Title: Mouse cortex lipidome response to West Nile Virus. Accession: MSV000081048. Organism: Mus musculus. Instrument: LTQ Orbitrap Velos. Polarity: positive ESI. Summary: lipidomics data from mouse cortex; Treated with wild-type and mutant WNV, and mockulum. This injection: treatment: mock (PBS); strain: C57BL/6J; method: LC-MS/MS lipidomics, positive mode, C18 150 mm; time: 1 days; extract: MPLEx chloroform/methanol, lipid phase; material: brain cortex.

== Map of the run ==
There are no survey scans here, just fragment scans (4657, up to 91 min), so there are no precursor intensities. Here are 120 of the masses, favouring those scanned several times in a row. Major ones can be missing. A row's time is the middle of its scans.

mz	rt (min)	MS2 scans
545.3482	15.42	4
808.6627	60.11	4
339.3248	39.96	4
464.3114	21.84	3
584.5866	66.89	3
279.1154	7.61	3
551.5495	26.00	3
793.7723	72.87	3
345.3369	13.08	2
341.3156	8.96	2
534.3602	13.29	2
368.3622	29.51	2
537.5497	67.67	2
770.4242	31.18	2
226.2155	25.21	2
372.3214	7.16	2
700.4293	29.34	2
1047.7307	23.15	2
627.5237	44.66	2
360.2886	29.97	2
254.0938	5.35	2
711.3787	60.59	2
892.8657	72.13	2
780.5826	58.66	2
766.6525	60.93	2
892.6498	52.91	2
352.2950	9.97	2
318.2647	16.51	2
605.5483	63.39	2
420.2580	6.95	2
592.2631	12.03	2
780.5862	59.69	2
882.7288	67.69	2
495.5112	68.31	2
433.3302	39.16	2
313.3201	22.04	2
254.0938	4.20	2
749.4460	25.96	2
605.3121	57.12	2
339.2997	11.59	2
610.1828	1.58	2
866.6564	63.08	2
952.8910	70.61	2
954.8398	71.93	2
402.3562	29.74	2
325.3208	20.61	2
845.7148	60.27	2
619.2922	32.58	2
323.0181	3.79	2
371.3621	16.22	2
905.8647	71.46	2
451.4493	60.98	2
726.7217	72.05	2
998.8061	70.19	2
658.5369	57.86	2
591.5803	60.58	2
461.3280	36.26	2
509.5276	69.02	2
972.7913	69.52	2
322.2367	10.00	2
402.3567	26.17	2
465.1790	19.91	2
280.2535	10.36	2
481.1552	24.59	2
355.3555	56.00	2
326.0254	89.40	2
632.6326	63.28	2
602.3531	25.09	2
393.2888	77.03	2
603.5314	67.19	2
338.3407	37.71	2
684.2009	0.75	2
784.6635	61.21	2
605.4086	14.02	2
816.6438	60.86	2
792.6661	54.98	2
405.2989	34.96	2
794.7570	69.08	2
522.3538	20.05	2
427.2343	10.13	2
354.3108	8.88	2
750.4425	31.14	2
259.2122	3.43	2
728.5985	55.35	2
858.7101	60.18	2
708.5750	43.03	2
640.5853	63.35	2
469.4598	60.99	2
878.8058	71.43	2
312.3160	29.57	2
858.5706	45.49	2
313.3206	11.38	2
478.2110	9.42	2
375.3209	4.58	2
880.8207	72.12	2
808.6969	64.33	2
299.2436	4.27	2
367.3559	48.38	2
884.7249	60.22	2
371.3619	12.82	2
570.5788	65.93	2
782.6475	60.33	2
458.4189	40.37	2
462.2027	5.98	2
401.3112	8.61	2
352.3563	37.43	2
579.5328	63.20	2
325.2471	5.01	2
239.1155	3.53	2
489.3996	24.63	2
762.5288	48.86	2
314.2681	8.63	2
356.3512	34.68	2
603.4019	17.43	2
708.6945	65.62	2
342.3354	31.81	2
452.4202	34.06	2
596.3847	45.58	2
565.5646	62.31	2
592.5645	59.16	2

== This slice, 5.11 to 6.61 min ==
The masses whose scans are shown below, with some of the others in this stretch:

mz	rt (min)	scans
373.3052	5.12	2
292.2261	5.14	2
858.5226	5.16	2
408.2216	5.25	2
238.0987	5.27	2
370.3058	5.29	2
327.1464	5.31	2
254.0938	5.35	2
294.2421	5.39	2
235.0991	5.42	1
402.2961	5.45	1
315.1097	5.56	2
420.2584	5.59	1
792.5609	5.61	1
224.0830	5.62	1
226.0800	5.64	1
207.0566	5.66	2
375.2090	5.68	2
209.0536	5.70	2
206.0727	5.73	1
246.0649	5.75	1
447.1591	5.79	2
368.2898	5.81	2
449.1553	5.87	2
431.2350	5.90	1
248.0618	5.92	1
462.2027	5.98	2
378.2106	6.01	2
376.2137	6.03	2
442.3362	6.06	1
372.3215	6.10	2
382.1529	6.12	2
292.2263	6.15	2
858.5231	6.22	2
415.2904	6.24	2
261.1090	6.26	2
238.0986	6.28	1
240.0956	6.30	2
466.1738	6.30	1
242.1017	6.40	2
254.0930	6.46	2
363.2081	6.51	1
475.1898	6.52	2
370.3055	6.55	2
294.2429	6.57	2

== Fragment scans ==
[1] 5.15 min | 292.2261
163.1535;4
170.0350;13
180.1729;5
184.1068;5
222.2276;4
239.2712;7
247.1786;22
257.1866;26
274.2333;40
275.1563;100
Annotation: Tentative composition C18H30NO2+. Some main peaks are unassigned, so the spectrum may be mixed.

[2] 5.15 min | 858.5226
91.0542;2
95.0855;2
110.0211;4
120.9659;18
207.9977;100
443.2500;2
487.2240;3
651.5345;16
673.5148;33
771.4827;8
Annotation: C46H78NNaO10P+; most likely C46H78NO10P as [M+Na]+. No structure assigned. Class: Glycerophospholipids.
Fragment ions:
- 207.9977 C3H8NNaO6P+

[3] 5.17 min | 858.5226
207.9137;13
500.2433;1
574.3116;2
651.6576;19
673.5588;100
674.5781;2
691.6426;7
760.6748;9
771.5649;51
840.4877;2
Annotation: The ion is C46H78NNaO10P+. This scan alone may not settle the call.

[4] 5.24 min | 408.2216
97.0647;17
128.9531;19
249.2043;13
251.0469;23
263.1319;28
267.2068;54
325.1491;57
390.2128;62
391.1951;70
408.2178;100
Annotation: Neutral losses: NH3 to 391.1951, H2O to 390.2128. By mass alone: 97.0647 C6H9O+.

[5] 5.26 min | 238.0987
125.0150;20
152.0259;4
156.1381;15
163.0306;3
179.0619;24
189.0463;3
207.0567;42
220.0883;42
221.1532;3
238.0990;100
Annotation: Ketamine, CNC1(c2ccccc2Cl)CCCCC1=O or a close isomer (C13H16ClNO, [M+H]+). Class: Benzene and substituted derivatives.
Fragment ions:
- 125.0150 C7H6Cl+
- 152.0259 C8H7ClN+
- 163.0306 C10H8Cl+
- 179.0619 C11H12Cl+
- 189.0463 C12H10Cl+
- 207.0567 C12H12ClO+
- 220.0883 C13H15ClN+
- 238.0990 C13H17ClNO+ precursor
Possible structures for C13H16ClNO [M+H]+ (probability):
- Ketamine, CNC1(c2ccccc2Cl)CCCCC1=O: 0.46
- none of these: 0.54

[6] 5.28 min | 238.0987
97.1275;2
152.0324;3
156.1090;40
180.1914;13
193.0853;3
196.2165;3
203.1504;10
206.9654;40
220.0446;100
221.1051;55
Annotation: The ion is C13H17ClNO+. This scan alone may not settle the call. Some main peaks are unassigned, so the spectrum may be mixed.

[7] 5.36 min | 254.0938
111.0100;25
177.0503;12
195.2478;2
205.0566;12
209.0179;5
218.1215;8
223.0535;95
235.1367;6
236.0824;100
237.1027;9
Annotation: The ion is C13H17ClNO2+. This scan alone may not settle the call.

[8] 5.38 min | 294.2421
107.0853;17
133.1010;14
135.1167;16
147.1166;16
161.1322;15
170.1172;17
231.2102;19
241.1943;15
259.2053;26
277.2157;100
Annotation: The ion is C18H32NO2+.
Fragment ions:
- 107.0853 C8H11+
- 133.1010 C10H13+
- 135.1167 C10H15+
- 147.1166 C11H15+
- 161.1322 C12H17+
- 170.1172 C9H16NO2+
- 231.2102 C17H27+
- 241.1943 C18H25+
- 259.2053 C18H27O+
- 277.2157 C18H29O2+

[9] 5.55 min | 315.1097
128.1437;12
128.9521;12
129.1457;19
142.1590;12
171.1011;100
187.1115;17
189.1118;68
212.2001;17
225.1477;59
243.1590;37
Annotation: By mass alone: 128.1437 C8H18N+.

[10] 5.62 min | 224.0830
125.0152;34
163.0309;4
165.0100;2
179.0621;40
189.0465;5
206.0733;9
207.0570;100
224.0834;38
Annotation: [M+H]+ of C12H14ClNO. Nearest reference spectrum Norketamine, C1CCCC(=O)C1(N)c1ccccc1Cl; the fit is partial, so an isomer is as likely. Class: Benzenoids > Benzene and substituted derivatives.
Fragment ions:
- 125.0152 C7H6Cl+
- 163.0309 C10H8Cl+
- 165.0100 C9H6ClO+
- 179.0621 C11H12Cl+
- 189.0465 C12H10Cl+
- 206.0733 C12H13ClN+
- 207.0570 C12H12ClO+
- 224.0834 C12H15ClNO+ precursor

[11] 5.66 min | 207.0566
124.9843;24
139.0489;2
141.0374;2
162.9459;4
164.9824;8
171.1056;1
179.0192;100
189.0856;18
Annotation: Elutes with scan 10, and the two masses fit one molecule, C12H14ClNO, as [M+H]+ there and [M+H-NH3]+ here. That would make the ion C12H12ClO+.

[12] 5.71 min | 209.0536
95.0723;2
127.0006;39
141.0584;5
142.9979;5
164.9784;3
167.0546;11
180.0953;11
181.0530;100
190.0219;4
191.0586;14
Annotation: Tentative composition C12H12ClO+. The selected precursor is its M+2 isotope peak.

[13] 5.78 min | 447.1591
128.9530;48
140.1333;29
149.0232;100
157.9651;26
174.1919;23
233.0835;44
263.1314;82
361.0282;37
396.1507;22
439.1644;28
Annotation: [2M+H]+ of C12H14ClNO; best candidate, uncertain: Norketamine, NC1(c2ccccc2Cl)CCCCC1=O. This ion alone may not settle the call.
Fragment ions:
- 233.0835 C13H14ClN2+

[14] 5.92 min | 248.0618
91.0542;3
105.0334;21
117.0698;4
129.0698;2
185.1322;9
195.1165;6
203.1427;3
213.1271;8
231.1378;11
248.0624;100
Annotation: No annotation.

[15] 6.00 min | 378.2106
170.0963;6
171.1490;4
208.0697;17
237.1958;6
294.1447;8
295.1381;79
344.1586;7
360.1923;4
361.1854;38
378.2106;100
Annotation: Formula candidates: C16H29N5NaO4+ 0.13. Neutral losses: NH3 to 361.1854. By mass alone: 171.1490 C9H19N2O+, 170.0963 C12H12N+.

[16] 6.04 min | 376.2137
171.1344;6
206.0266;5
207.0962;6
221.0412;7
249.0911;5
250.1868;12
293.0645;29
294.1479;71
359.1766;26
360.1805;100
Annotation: Tentative composition C21H31ClN3O+. This scan alone may not settle the call.

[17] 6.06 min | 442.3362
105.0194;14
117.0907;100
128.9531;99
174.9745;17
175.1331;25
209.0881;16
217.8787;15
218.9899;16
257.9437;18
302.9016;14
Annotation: [M+NH4]+ of C21H44O8, probably PPG (7), CC(O)COC(C)COC(C)COC(C)COC(C)COC(C)COC(C)CO.

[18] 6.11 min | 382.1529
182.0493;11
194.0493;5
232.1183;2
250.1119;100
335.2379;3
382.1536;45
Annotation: [M+H]+ of C16H23N5O4S, probably CSc1nc(NCC=C(C)C)c2ncn(C3OC(CO)C(O)C3O)c2n1. Class: Purine nucleosides.
Fragment ions:
- 182.0493 C6H8N5S+
- 194.0493 C7H8N5S+
- 250.1119 C11H16N5S+ (*n1cnc2c(NCC=C(C)C)nc(SC)nc21)
- 382.1536 C16H24N5O4S+ precursor
Possible structures for C16H23N5O4S [M+H]+ (probability):
- CSc1nc(NCC=C(C)C)c2ncn(C3OC(CO)C(O)C3O)c2n1: 0.73
- none of these: 0.27

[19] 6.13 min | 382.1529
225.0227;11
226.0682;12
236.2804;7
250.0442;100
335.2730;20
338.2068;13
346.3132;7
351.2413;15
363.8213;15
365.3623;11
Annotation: The ion is C16H24N5O4S+. This scan alone may not settle the call.

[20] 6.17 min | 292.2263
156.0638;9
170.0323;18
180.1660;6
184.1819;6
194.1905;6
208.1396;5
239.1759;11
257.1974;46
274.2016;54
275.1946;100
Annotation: Tentative composition C18H30NO2+. Some main peaks are unassigned, so the spectrum may be mixed.

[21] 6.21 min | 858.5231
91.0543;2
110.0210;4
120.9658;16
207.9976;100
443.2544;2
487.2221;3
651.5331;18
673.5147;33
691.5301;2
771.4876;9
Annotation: C46H78NNaO10P+; most likely C46H78NO10P as [M+Na]+. No structure assigned.
Fragment ions:
- 110.0210 C3H5NNaO2+
- 207.9976 C3H8NNaO6P+

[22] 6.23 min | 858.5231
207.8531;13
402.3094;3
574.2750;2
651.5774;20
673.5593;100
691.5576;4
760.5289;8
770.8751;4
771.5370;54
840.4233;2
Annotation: The ion is C46H78NNaO10P+. This scan alone may not settle the call.

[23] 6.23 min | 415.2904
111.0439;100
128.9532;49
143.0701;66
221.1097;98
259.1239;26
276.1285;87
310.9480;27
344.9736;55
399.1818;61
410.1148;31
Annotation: By mass alone: 143.0701 C7H11O3+, 111.0439 C6H7O2+.

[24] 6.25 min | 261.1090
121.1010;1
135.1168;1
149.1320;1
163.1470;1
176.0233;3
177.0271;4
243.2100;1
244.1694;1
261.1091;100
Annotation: By mass alone: 149.1320 C11H17+, 135.1168 C10H15+, 121.1010 C9H13+.

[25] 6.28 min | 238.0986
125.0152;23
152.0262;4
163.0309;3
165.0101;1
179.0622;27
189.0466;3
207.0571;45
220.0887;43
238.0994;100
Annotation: Level 2: Ketamine | C13H16ClNO | [M+H]+ | CNC1(c2ccccc2Cl)CCCCC1=O. Belongs to Benzenoids > Benzene and substituted derivatives.
Fragment ions:
- 125.0152 C7H6Cl+ chlorobenzyl
- 152.0262 C8H7ClN+
- 163.0309 C10H8Cl+
- 179.0622 C11H12Cl+
- 189.0466 C12H10Cl+
- 207.0571 C12H12ClO+
- 220.0887 C13H15ClN+
- 238.0994 C13H17ClNO+ precursor

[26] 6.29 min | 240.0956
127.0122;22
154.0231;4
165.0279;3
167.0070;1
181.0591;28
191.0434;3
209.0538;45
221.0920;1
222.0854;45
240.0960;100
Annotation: The ion is C13H17ClNO+. The selected precursor is its M+2 isotope peak.

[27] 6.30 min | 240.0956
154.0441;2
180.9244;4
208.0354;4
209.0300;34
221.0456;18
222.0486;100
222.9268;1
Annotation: Tentative composition C13H17ClNO+. The selected precursor is its M+2 isotope peak.

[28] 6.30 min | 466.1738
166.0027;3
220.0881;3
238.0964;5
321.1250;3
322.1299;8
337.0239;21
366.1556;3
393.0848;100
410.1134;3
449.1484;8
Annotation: Tentative composition C19H34NO8P2+. This ion alone may not settle the call.
Fragment ions:
- 337.0239 C11H15O8P2+
- 393.0848 C15H23O8P2+
- 449.1484 C19H31O8P2+

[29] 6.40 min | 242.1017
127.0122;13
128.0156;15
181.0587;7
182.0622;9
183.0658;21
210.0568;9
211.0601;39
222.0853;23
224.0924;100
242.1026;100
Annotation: Tentative composition C11H16NO5+. This scan alone may not settle the call.
Fragment ions:
- 183.0658 C9H11O4+
- 211.0601 C10H11O5+
- 224.0924 C11H14NO4+
- 242.1026 C11H16NO5+ precursor

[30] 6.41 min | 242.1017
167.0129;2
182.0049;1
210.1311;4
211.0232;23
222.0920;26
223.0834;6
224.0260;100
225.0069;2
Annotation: Tentative composition C11H16NO5+. This scan alone may not settle the call. Some main peaks are unassigned, so the spectrum may be mixed.

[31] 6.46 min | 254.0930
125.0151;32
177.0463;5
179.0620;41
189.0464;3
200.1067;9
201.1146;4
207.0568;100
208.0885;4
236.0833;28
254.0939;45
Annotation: [M+H]+ of C13H16ClNO2; best candidate, uncertain: 2-(2-chlorophenyl)-2-[hydroxy(methyl)amino]cyclohexan-1-one, CN(O)C1(c2ccccc2Cl)CCCCC1=O. Class: Benzene and substituted derivatives.
Fragment ions:
- 125.0151 C7H6Cl+
- 177.0463 C11H10Cl+
- 179.0620 C11H12Cl+
- 200.1067 C13H14NO+
- 207.0568 C12H12ClO+
- 236.0833 C13H15ClNO+
- 254.0939 C13H17ClNO2+ precursor
Possible structures for C13H16ClNO2 [M+H]+ (probability):
- 2-(2-chlorophenyl)-2-[hydroxy(methyl)amino]cyclohexan-1-one, CN(O)C1(c2ccccc2Cl)CCCCC1=O: 0.56
- Cyclohexanone, 2-(2-chlorophenyl)-6-hydroxy-2-(methylamino), CNC1(c2ccccc2Cl)CCCC(O)C1=O: 0.14
- none of these: 0.30

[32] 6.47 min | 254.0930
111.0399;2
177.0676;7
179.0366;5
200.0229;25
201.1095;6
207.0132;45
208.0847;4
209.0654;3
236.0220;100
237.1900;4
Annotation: The ion is C13H17ClNO2+. This scan alone may not settle the call. Some main peaks are unassigned, so the spectrum may be mixed.

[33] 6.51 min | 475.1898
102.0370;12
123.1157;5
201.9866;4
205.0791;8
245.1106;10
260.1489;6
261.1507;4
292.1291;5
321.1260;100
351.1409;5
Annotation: [2M+H]+ of C13H16ClNO; best candidate, uncertain: Ketamine, CNC1(c2ccccc2Cl)CCCCC1=O. This ion alone may not settle the call.

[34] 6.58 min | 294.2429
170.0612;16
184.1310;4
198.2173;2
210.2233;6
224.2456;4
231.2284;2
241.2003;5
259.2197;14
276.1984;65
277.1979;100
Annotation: Tentative composition C18H32NO2+. This scan alone may not settle the call. Some main peaks are unassigned, so the spectrum may be mixed.

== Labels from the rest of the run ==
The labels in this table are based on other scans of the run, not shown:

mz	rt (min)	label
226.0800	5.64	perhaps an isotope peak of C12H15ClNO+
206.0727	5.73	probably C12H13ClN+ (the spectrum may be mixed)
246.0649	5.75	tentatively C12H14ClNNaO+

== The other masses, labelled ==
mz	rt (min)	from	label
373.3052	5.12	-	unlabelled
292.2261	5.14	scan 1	tentatively C18H30NO2+ (the spectrum may be mixed)
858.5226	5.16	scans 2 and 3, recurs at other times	probably C46H78NO10P [M+Na]+ (perhaps background, or a peak's tail)
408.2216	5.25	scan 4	unlabelled
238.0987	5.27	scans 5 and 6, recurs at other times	Ketamine or an isomer, C13H16ClNO [M+H]+ (perhaps background, or a peak's tail)
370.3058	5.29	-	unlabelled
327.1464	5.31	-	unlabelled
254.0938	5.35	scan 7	probably C13H17ClNO2+
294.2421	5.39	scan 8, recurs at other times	C18H32NO2+ (perhaps background, or a peak's tail)
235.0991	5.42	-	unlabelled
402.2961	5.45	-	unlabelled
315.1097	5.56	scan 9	unlabelled
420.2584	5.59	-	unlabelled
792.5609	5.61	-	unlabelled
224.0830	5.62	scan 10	tentatively Norketamine or an isomer, C12H14ClNO [M+H]+
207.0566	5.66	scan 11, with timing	probably [M+H-NH3]+ of the molecule that gives 224.0830 (tentatively Norketamine or an isomer)
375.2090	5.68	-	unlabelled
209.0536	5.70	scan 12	perhaps an isotope peak of C12H12ClO+
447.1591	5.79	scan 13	tentatively Norketamine, C12H14ClNO [2M+H]+
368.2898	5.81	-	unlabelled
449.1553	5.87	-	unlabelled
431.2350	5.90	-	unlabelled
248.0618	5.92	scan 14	unlabelled
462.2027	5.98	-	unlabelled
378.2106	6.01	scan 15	unlabelled
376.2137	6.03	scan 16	tentatively C21H31ClN3O+
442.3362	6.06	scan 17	likely PPG (7), C21H44O8 [M+NH4]+, usually a lab contaminant
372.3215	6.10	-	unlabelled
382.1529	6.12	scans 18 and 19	likely CSc1nc(NCC=C(C)C)c2ncn(C3OC(CO)C(O)C3O)c2n1, C16H23N5O4S [M+H]+
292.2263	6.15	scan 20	tentatively C18H30NO2+ (the spectrum may be mixed)
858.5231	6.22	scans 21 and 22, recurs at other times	probably C46H78NO10P [M+Na]+ (perhaps background, or a peak's tail)
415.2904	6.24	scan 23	unlabelled
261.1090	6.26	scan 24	unlabelled
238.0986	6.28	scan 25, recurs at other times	putatively Ketamine, C13H16ClNO [M+H]+ (perhaps background, or a peak's tail)
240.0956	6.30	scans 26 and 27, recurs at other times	perhaps an isotope peak of C13H17ClNO+ (perhaps background, or a peak's tail)
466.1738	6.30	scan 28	tentatively C19H34NO8P2+
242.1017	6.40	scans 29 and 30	tentatively C11H16NO5+
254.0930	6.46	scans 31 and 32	tentatively 2-(2-chlorophenyl)-2-[hydroxy(methyl)amino]cyclohexan-1-one, C13H16ClNO2 [M+H]+
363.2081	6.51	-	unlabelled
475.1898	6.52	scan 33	tentatively Ketamine, C13H16ClNO [2M+H]+
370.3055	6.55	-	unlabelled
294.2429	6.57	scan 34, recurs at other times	tentatively C18H32NO2+ (the spectrum may be mixed) (perhaps background, or a peak's tail)

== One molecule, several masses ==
- At 5.62 min, 2 masses probably come from one molecule, tentatively Norketamine or an isomer (C12H14ClNO): 224.0830 [M+H]+ and 207.0566 [M+H-NH3]+.